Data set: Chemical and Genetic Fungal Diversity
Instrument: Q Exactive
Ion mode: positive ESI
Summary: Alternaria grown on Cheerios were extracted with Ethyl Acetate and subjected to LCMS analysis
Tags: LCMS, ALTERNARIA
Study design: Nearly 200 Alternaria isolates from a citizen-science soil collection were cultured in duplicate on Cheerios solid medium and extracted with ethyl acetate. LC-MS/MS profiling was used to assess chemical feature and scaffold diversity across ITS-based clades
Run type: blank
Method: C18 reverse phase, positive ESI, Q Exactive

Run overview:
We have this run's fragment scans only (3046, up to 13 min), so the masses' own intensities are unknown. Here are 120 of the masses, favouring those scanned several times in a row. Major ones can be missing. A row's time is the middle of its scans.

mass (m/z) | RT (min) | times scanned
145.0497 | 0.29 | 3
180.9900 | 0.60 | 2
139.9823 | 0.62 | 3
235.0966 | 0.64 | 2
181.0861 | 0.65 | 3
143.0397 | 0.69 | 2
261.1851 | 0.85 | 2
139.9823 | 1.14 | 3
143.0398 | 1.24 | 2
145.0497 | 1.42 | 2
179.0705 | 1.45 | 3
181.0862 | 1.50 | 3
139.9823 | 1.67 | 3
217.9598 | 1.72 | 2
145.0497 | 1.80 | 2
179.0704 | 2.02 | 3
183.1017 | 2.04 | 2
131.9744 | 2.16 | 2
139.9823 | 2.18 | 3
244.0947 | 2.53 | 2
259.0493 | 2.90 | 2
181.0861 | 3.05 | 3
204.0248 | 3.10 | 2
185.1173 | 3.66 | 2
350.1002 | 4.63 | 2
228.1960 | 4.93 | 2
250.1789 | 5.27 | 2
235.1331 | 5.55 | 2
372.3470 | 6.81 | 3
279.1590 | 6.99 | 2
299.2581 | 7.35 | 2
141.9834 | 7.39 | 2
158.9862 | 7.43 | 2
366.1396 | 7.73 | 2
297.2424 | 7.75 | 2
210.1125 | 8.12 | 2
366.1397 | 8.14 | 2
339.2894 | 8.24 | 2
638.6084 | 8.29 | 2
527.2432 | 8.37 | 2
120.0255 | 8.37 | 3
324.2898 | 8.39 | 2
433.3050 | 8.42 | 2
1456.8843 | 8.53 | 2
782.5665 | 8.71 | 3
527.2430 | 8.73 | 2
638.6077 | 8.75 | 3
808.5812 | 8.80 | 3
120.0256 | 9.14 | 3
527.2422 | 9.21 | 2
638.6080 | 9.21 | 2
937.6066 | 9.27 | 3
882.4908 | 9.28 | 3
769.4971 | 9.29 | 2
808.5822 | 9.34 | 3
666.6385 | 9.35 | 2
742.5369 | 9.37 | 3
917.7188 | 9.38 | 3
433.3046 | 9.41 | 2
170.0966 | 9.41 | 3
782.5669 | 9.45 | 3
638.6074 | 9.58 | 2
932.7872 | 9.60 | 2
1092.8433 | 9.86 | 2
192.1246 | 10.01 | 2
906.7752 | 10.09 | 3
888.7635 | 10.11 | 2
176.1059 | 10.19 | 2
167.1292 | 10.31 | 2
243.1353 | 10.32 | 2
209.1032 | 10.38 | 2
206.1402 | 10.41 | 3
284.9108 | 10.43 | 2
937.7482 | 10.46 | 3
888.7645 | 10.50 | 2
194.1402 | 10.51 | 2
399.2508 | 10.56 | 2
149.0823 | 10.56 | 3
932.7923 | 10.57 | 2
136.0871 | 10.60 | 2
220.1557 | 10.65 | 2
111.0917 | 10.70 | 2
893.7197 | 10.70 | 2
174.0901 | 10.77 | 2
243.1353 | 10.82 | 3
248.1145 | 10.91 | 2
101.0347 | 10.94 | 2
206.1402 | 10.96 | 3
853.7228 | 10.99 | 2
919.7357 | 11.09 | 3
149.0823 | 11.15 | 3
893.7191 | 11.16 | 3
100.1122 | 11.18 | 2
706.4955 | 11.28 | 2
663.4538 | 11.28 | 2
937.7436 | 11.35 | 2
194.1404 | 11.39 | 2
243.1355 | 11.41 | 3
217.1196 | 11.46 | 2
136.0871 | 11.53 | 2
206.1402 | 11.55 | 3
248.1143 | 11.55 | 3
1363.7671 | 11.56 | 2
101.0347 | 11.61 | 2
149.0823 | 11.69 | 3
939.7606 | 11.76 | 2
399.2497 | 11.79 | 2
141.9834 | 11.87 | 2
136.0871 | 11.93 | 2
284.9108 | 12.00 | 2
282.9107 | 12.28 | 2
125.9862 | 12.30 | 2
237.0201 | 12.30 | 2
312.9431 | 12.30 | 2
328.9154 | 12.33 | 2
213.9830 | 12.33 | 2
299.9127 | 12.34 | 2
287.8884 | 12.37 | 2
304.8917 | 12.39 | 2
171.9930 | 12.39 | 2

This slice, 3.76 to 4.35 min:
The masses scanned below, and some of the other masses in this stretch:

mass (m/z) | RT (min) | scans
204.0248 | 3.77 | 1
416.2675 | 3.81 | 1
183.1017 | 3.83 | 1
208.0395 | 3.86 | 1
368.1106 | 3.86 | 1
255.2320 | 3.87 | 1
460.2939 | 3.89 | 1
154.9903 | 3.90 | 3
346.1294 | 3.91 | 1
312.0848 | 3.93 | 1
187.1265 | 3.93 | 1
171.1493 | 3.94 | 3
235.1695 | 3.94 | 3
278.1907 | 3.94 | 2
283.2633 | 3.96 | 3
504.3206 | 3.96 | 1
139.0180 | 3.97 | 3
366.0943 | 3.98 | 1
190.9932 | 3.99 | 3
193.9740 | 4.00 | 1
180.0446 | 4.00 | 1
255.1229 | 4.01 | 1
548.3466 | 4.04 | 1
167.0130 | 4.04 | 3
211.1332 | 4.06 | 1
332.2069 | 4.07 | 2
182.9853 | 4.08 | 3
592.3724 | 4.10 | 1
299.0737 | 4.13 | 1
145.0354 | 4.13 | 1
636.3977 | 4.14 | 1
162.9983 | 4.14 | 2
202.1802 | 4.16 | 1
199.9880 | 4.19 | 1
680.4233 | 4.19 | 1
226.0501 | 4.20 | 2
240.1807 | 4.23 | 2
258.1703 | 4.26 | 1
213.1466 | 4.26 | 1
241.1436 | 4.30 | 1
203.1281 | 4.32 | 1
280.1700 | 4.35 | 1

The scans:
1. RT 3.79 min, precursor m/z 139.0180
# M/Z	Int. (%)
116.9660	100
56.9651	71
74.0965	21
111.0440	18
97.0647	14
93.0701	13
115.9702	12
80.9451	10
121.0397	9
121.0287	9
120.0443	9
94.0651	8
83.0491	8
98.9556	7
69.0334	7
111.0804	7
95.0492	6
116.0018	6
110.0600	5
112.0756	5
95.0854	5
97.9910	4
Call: Reads as calcium adduct ion (CaC4H7N2O+). This scan alone may not settle the call. Confidence 0.77.

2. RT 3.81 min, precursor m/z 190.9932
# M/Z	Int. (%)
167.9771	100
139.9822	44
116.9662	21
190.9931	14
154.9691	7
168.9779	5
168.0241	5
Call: Reads as inorganic or metal-containing ion. Confidence 0.80.

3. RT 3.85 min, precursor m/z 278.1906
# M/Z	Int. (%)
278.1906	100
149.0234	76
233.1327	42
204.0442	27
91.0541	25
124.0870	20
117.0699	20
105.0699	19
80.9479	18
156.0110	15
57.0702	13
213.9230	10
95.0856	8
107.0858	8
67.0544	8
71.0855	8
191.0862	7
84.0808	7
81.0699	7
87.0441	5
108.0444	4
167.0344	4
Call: Composition C20H24N+; not identified further.

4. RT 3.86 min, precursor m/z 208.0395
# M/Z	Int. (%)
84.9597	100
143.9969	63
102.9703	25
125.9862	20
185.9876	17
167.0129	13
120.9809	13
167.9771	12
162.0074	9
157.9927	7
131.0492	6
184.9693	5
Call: Reads as calcium adduct ion (CaC7H10N3O2+). Confidence 0.63.

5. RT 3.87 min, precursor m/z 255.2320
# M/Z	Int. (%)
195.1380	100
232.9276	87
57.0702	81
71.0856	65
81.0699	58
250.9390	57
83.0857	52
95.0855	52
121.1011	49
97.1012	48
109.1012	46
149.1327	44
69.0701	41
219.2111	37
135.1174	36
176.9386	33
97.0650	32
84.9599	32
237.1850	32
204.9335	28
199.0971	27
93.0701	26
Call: Composition C16H31O2+; not identified further. Confidence 1.00.
Assigned peaks: 57.0702 C4H9+ | 69.0701 C5H9+ | 71.0856 C5H11+ | 81.0699 C6H9+ | 83.0857 C6H11+ | 93.0701 C7H9+ | 95.0855 C7H11+ | 97.0650 C6H9O+ | 97.1012 C7H13+ | 109.1012 C8H13+ | 121.1011 C9H13+ | 135.1174 C10H15+ | 219.2111 C16H27+

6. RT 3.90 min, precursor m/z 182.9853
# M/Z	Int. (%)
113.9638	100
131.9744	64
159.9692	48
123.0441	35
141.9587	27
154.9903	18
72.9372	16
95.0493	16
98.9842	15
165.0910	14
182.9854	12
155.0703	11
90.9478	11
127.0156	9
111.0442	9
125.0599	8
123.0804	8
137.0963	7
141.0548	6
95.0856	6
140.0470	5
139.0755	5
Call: Reads as iron adduct ion (FeC5H7N2O2+). Confidence 0.88.

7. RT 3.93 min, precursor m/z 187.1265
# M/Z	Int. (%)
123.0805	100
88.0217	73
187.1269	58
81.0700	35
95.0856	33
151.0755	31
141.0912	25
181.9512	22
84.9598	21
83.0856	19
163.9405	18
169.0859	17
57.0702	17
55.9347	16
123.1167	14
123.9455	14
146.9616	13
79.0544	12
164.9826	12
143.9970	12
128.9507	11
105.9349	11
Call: Tentative composition C9H19N2S+. Some main peaks are unassigned, so the spectrum may be mixed.

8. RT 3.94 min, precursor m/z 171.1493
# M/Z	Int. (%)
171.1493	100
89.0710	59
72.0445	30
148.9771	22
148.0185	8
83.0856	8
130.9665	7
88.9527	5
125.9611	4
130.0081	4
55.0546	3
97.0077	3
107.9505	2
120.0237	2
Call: [M+H]+ of C9H18N2O; a weak lead is 3-Cyclohexyl-1,1-dimethylurea, CN(C)C(=O)NC1CCCCC1 or something close to it. Confidence 0.57.
Structure candidates for C9H18N2O [M+H]+, most likely first: 0.48 3-Cyclohexyl-1,1-dimethylurea, CN(C)C(=O)NC1CCCCC1 | 0.52 not listed
Assigned peaks: 55.0546 C4H7+ | 72.0445 C3H6NO+ | 83.0856 C6H11+ | 89.0710 C3H9N2O+ | 171.1493 C9H19N2O+ (precursor)

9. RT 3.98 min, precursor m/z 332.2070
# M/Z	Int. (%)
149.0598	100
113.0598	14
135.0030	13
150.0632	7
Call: Tentative composition C16H30NO6+. Another ion of the same compound would help confirm this. Confidence 0.62.
Assigned peaks: 113.0598 C6H9O2+ | 149.0598 C9H9O2+

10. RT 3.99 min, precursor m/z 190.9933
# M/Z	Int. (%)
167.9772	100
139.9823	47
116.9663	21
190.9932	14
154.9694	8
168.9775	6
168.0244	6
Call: Reads as inorganic or metal-containing ion. Confidence 0.80.

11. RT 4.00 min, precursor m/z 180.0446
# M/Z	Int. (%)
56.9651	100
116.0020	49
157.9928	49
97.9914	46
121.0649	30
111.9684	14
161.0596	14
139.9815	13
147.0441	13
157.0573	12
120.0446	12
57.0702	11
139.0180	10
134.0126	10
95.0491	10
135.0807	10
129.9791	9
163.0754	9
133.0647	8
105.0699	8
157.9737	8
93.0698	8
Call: Low-mass fragments fit 105.0699 C8H9+.

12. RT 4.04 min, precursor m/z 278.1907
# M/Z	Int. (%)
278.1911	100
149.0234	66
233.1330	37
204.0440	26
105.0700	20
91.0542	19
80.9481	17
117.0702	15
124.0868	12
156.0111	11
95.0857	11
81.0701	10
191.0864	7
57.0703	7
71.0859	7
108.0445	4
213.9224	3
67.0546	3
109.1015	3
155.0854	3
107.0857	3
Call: Composition C20H24N+; not identified further. Confidence 1.00.
Assigned peaks: 57.0703 C4H9+ | 67.0546 C5H7+ | 71.0859 C5H11+ | 81.0701 C6H9+ | 91.0542 C7H7+ | 95.0857 C7H11+ | 105.0700 C8H9+ | 107.0857 C8H11+ | 109.1015 C8H13+ | 117.0702 C9H9+ | 155.0854 C12H11+ | 191.0864 C15H11+ | 233.1330 C18H17+ | 278.1911 C20H24N+ (precursor)

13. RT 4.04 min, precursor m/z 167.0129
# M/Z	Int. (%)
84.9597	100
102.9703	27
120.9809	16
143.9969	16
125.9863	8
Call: Reads as inorganic or metal-containing ion. Confidence 0.80.

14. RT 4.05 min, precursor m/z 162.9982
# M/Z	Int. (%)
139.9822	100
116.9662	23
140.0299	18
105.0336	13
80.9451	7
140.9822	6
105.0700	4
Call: Reads as inorganic or metal-containing ion. Confidence 0.80.

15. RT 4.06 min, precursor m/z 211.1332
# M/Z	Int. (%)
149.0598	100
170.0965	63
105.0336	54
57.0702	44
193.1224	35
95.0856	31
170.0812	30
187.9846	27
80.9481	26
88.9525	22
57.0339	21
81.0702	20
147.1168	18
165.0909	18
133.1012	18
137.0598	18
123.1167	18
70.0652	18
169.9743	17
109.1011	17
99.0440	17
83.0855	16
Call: Losses from the precursor: H2O to 193.1224, C2H6O to 165.0909, CH2O2 + H2O to 147.1168. Low-mass fragments fit 147.1168 C11H15+, 133.1012 C10H13+, 123.1167 C9H15+, 109.1011 C8H13+, 99.0440 C5H7O2+, 95.0856 C7H11+, 83.0855 C6H11+, 81.0702 C6H9+, 57.0702 C4H9+, 57.0339 C3H5O+.

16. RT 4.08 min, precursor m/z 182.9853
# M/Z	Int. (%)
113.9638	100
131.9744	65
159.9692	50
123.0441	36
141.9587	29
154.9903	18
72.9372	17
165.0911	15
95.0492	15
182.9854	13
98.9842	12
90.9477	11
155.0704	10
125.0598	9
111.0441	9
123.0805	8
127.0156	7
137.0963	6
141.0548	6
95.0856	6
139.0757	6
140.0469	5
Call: Reads as iron adduct ion (FeC5H7N2O2+). Confidence 0.88.

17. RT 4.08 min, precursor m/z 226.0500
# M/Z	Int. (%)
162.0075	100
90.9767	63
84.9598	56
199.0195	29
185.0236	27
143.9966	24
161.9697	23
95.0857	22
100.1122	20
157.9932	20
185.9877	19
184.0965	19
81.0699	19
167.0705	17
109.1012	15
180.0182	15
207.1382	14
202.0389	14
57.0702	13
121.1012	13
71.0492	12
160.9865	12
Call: Tentative composition C13H8NO3+. Another ion of the same compound would help confirm this. Some main peaks are unassigned, so the spectrum may be mixed.

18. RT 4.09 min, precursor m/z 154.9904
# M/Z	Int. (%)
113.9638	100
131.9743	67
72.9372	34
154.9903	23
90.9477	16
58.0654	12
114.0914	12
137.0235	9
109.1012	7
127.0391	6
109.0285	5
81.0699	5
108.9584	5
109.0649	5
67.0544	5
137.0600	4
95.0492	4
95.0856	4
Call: Reads as inorganic or metal-containing ion. Confidence 0.80.

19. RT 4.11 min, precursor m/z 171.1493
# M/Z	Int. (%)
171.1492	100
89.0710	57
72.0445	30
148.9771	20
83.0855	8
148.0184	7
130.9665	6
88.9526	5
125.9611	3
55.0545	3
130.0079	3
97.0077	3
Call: Ion C9H19N2O+, likely [M+H]+ of C9H18N2O; structure open. Confidence 0.87.
Structure candidates for C9H18N2O [M+H]+, most likely first: 0.48 3-Cyclohexyl-1,1-dimethylurea, CN(C)C(=O)NC1CCCCC1 | 0.52 not listed
Assigned peaks: 55.0545 C4H7+ | 72.0445 C3H6NO+ | 83.0855 C6H11+ | 89.0710 C3H9N2O+ | 171.1492 C9H19N2O+ (precursor)

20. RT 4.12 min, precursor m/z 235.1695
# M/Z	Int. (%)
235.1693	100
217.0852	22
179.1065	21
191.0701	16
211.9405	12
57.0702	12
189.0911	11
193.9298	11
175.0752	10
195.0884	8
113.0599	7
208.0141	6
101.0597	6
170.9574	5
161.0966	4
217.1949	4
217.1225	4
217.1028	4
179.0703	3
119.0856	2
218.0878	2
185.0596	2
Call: Tentative composition C15H23O2+.

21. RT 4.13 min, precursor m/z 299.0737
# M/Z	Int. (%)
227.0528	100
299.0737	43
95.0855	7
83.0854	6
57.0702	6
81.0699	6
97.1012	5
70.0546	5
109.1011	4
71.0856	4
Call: Low-mass fragments fit 97.1012 C7H13+, 95.0855 C7H11+, 83.0854 C6H11+, 81.0699 C6H9+, 57.0702 C4H9+. Candidate ion formulas, none certain: C17H15O3S+ 0.47; C11H16NaO8+ 0.43.

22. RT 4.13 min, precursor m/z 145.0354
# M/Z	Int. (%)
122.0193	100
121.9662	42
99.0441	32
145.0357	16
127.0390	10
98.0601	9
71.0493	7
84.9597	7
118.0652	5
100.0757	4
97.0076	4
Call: Low-mass fragments fit 99.0441 C5H7O2+, 71.0493 C4H7O+.

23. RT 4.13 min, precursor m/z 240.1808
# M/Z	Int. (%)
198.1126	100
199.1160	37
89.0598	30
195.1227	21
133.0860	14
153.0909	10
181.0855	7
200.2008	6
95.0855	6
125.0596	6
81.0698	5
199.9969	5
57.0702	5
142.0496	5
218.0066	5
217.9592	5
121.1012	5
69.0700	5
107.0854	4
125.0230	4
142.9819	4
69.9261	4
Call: Tentative composition C10H26NO5+. The call may need more than this one scan. Some main peaks are unassigned, so the spectrum may be mixed.

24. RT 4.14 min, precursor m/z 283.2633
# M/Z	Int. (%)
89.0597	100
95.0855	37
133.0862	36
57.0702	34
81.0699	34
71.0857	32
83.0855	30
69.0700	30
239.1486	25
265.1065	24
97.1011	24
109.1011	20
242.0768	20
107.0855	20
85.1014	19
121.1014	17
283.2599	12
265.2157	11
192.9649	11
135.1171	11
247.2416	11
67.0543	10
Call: Ion C18H35O2+, likely [M+H]+ of C18H34O2; structure open. Confidence 0.78.
Assigned peaks: 57.0702 C4H9+ | 67.0543 C5H7+ | 69.0700 C5H9+ | 71.0857 C5H11+ | 81.0699 C6H9+ | 83.0855 C6H11+ | 85.1014 C6H13+ | 95.0855 C7H11+ | 97.1011 C7H13+ | 107.0855 C8H11+ | 109.1011 C8H13+ | 121.1014 C9H13+ | 135.1171 C10H15+ | 247.2416 C18H31+ | 283.2599 C18H35O2+ (precursor)

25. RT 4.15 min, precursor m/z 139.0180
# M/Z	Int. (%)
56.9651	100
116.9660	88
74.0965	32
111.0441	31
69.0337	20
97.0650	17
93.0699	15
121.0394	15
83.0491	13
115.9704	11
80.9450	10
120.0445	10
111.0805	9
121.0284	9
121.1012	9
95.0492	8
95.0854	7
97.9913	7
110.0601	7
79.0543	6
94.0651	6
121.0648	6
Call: Reads as calcium adduct ion (CaC4H7N2O+). This scan alone may not settle the call. Confidence 0.77.

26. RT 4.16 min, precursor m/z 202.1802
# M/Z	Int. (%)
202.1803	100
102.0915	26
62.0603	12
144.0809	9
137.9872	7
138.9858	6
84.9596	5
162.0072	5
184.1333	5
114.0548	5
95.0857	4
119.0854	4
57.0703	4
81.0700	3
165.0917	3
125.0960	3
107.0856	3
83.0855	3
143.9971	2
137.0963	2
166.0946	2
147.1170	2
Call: Ion C11H24NO2+, likely [M+H]+ of C11H23NO2; structure open. Confidence 0.80.
Structure candidates for C11H23NO2 [M+H]+, most likely first: 0.35 4-Hydroxy-1-(2-hydroxyethyl)-2,2,6,6-tetramethylpiperidine, CC1(C)CC(O)CC(C)(C)N1CCO | 0.65 not listed
Assigned peaks: 57.0703 C4H9+ | 62.0603 C2H8NO+ | 81.0700 C6H9+ | 83.0855 C6H11+ | 95.0857 C7H11+ | 102.0915 C5H12NO+ | 107.0856 C8H11+ | 125.0960 C8H13O+ | 202.1803 C11H24NO2+ (precursor)

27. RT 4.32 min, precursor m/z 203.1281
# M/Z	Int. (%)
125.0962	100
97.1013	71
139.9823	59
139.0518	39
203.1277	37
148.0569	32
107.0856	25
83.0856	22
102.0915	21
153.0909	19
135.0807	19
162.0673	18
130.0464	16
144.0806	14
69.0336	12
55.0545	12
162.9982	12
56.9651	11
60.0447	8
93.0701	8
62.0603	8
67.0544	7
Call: [M+H]+ of C10H18O4; a weak lead is COC(=O)CCCCCCCC(=O)O or something close to it. Confidence 0.51.
Structure candidates for C10H18O4 [M+H]+, most likely first: 0.34 COC(=O)CCCCCCCC(=O)O | 0.10 Sebacic acid, O=C(O)CCCCCCCCC(=O)O | 0.56 not listed
Assigned peaks: 55.0545 C4H7+ | 67.0544 C5H7+ | 69.0336 C4H5O+ | 83.0856 C6H11+ | 93.0701 C7H9+ | 97.1013 C7H13+ | 107.0856 C8H11+ | 125.0962 C8H13O+ | 135.0807 C9H11O+ | 153.0909 C9H13O2+ | 203.1277 C10H19O4+ (precursor)

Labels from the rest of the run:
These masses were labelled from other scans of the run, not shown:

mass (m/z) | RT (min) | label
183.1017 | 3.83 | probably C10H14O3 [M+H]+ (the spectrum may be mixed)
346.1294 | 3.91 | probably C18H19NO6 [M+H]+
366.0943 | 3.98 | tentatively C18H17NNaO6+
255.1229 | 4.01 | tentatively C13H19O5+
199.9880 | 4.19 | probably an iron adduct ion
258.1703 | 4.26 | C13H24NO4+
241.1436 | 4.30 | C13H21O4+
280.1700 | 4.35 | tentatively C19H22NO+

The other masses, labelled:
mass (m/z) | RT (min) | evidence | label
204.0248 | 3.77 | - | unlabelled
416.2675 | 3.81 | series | likely a PEG-type polymer or detergent, in a series with steps of C2H4O
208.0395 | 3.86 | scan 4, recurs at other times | probably a calcium adduct ion (perhaps background, or a peak's tail)
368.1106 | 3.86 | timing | probably [M+Na]+ of the molecule that gives 346.1294 (C18H19NO6)
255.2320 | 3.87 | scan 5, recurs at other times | C16H31O2+ (perhaps background, or a peak's tail)
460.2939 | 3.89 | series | likely a PEG-type polymer or detergent, in a series with steps of C2H4O
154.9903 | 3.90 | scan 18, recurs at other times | probably an inorganic or metal-containing ion (perhaps background, or a peak's tail)
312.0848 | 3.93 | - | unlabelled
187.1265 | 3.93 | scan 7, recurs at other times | tentatively C9H19N2S+ (the spectrum may be mixed) (perhaps background, or a peak's tail)
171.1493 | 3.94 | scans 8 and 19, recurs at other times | tentatively 3-Cyclohexyl-1,1-dimethylurea or an isomer, C9H18N2O [M+H]+ (perhaps background, or a peak's tail)
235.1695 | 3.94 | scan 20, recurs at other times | tentatively C15H23O2+ (perhaps background, or a peak's tail)
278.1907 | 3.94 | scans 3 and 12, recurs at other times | probably C20H24N+ (perhaps background, or a peak's tail)
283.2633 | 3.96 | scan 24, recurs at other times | probably C18H34O2 [M+H]+ (perhaps background, or a peak's tail)
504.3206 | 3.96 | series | likely a PEG-type polymer or detergent, in a series with steps of C2H4O
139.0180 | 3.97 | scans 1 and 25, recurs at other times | probably a calcium adduct ion (perhaps background, or a peak's tail)
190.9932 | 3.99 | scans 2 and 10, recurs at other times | probably an inorganic or metal-containing ion (perhaps background, or a peak's tail)
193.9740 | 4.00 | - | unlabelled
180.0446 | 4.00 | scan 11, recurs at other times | unlabelled (perhaps background, or a peak's tail)
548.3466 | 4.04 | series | likely a PEG-type polymer or detergent, in a series with steps of C2H4O
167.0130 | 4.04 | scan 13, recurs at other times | probably an inorganic or metal-containing ion (perhaps background, or a peak's tail)
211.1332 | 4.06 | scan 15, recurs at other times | unlabelled (perhaps background, or a peak's tail)
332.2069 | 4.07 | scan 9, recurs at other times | tentatively C16H30NO6+ (perhaps background, or a peak's tail)
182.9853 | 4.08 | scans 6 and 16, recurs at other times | probably an iron adduct ion (perhaps background, or a peak's tail)
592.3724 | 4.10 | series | likely a PEG-type polymer or detergent, in a series with steps of C2H4O
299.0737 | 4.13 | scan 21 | unlabelled
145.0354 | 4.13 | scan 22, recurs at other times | unlabelled (perhaps background, or a peak's tail)
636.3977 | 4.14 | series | likely a PEG-type polymer or detergent, in a series with steps of C2H4O
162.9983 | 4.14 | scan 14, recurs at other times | probably an inorganic or metal-containing ion (perhaps background, or a peak's tail)
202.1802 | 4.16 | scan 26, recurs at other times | probably C11H23NO2 [M+H]+ (perhaps background, or a peak's tail)
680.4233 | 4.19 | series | likely a PEG-type polymer or detergent, in a series with steps of C2H4O
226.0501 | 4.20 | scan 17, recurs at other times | tentatively C13H8NO3+ (the spectrum may be mixed) (perhaps background, or a peak's tail)
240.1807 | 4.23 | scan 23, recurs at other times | tentatively C10H26NO5+ (the spectrum may be mixed) (perhaps background, or a peak's tail)
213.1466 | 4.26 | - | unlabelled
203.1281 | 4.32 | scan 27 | tentatively COC(=O)CCCCCCCC(=O)O or an isomer, C10H18O4 [M+H]+

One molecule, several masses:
- At 3.91 min, 2 masses probably come from one molecule, C18H19NO6: 346.1294 [M+H]+ and 368.1106 [M+Na]+.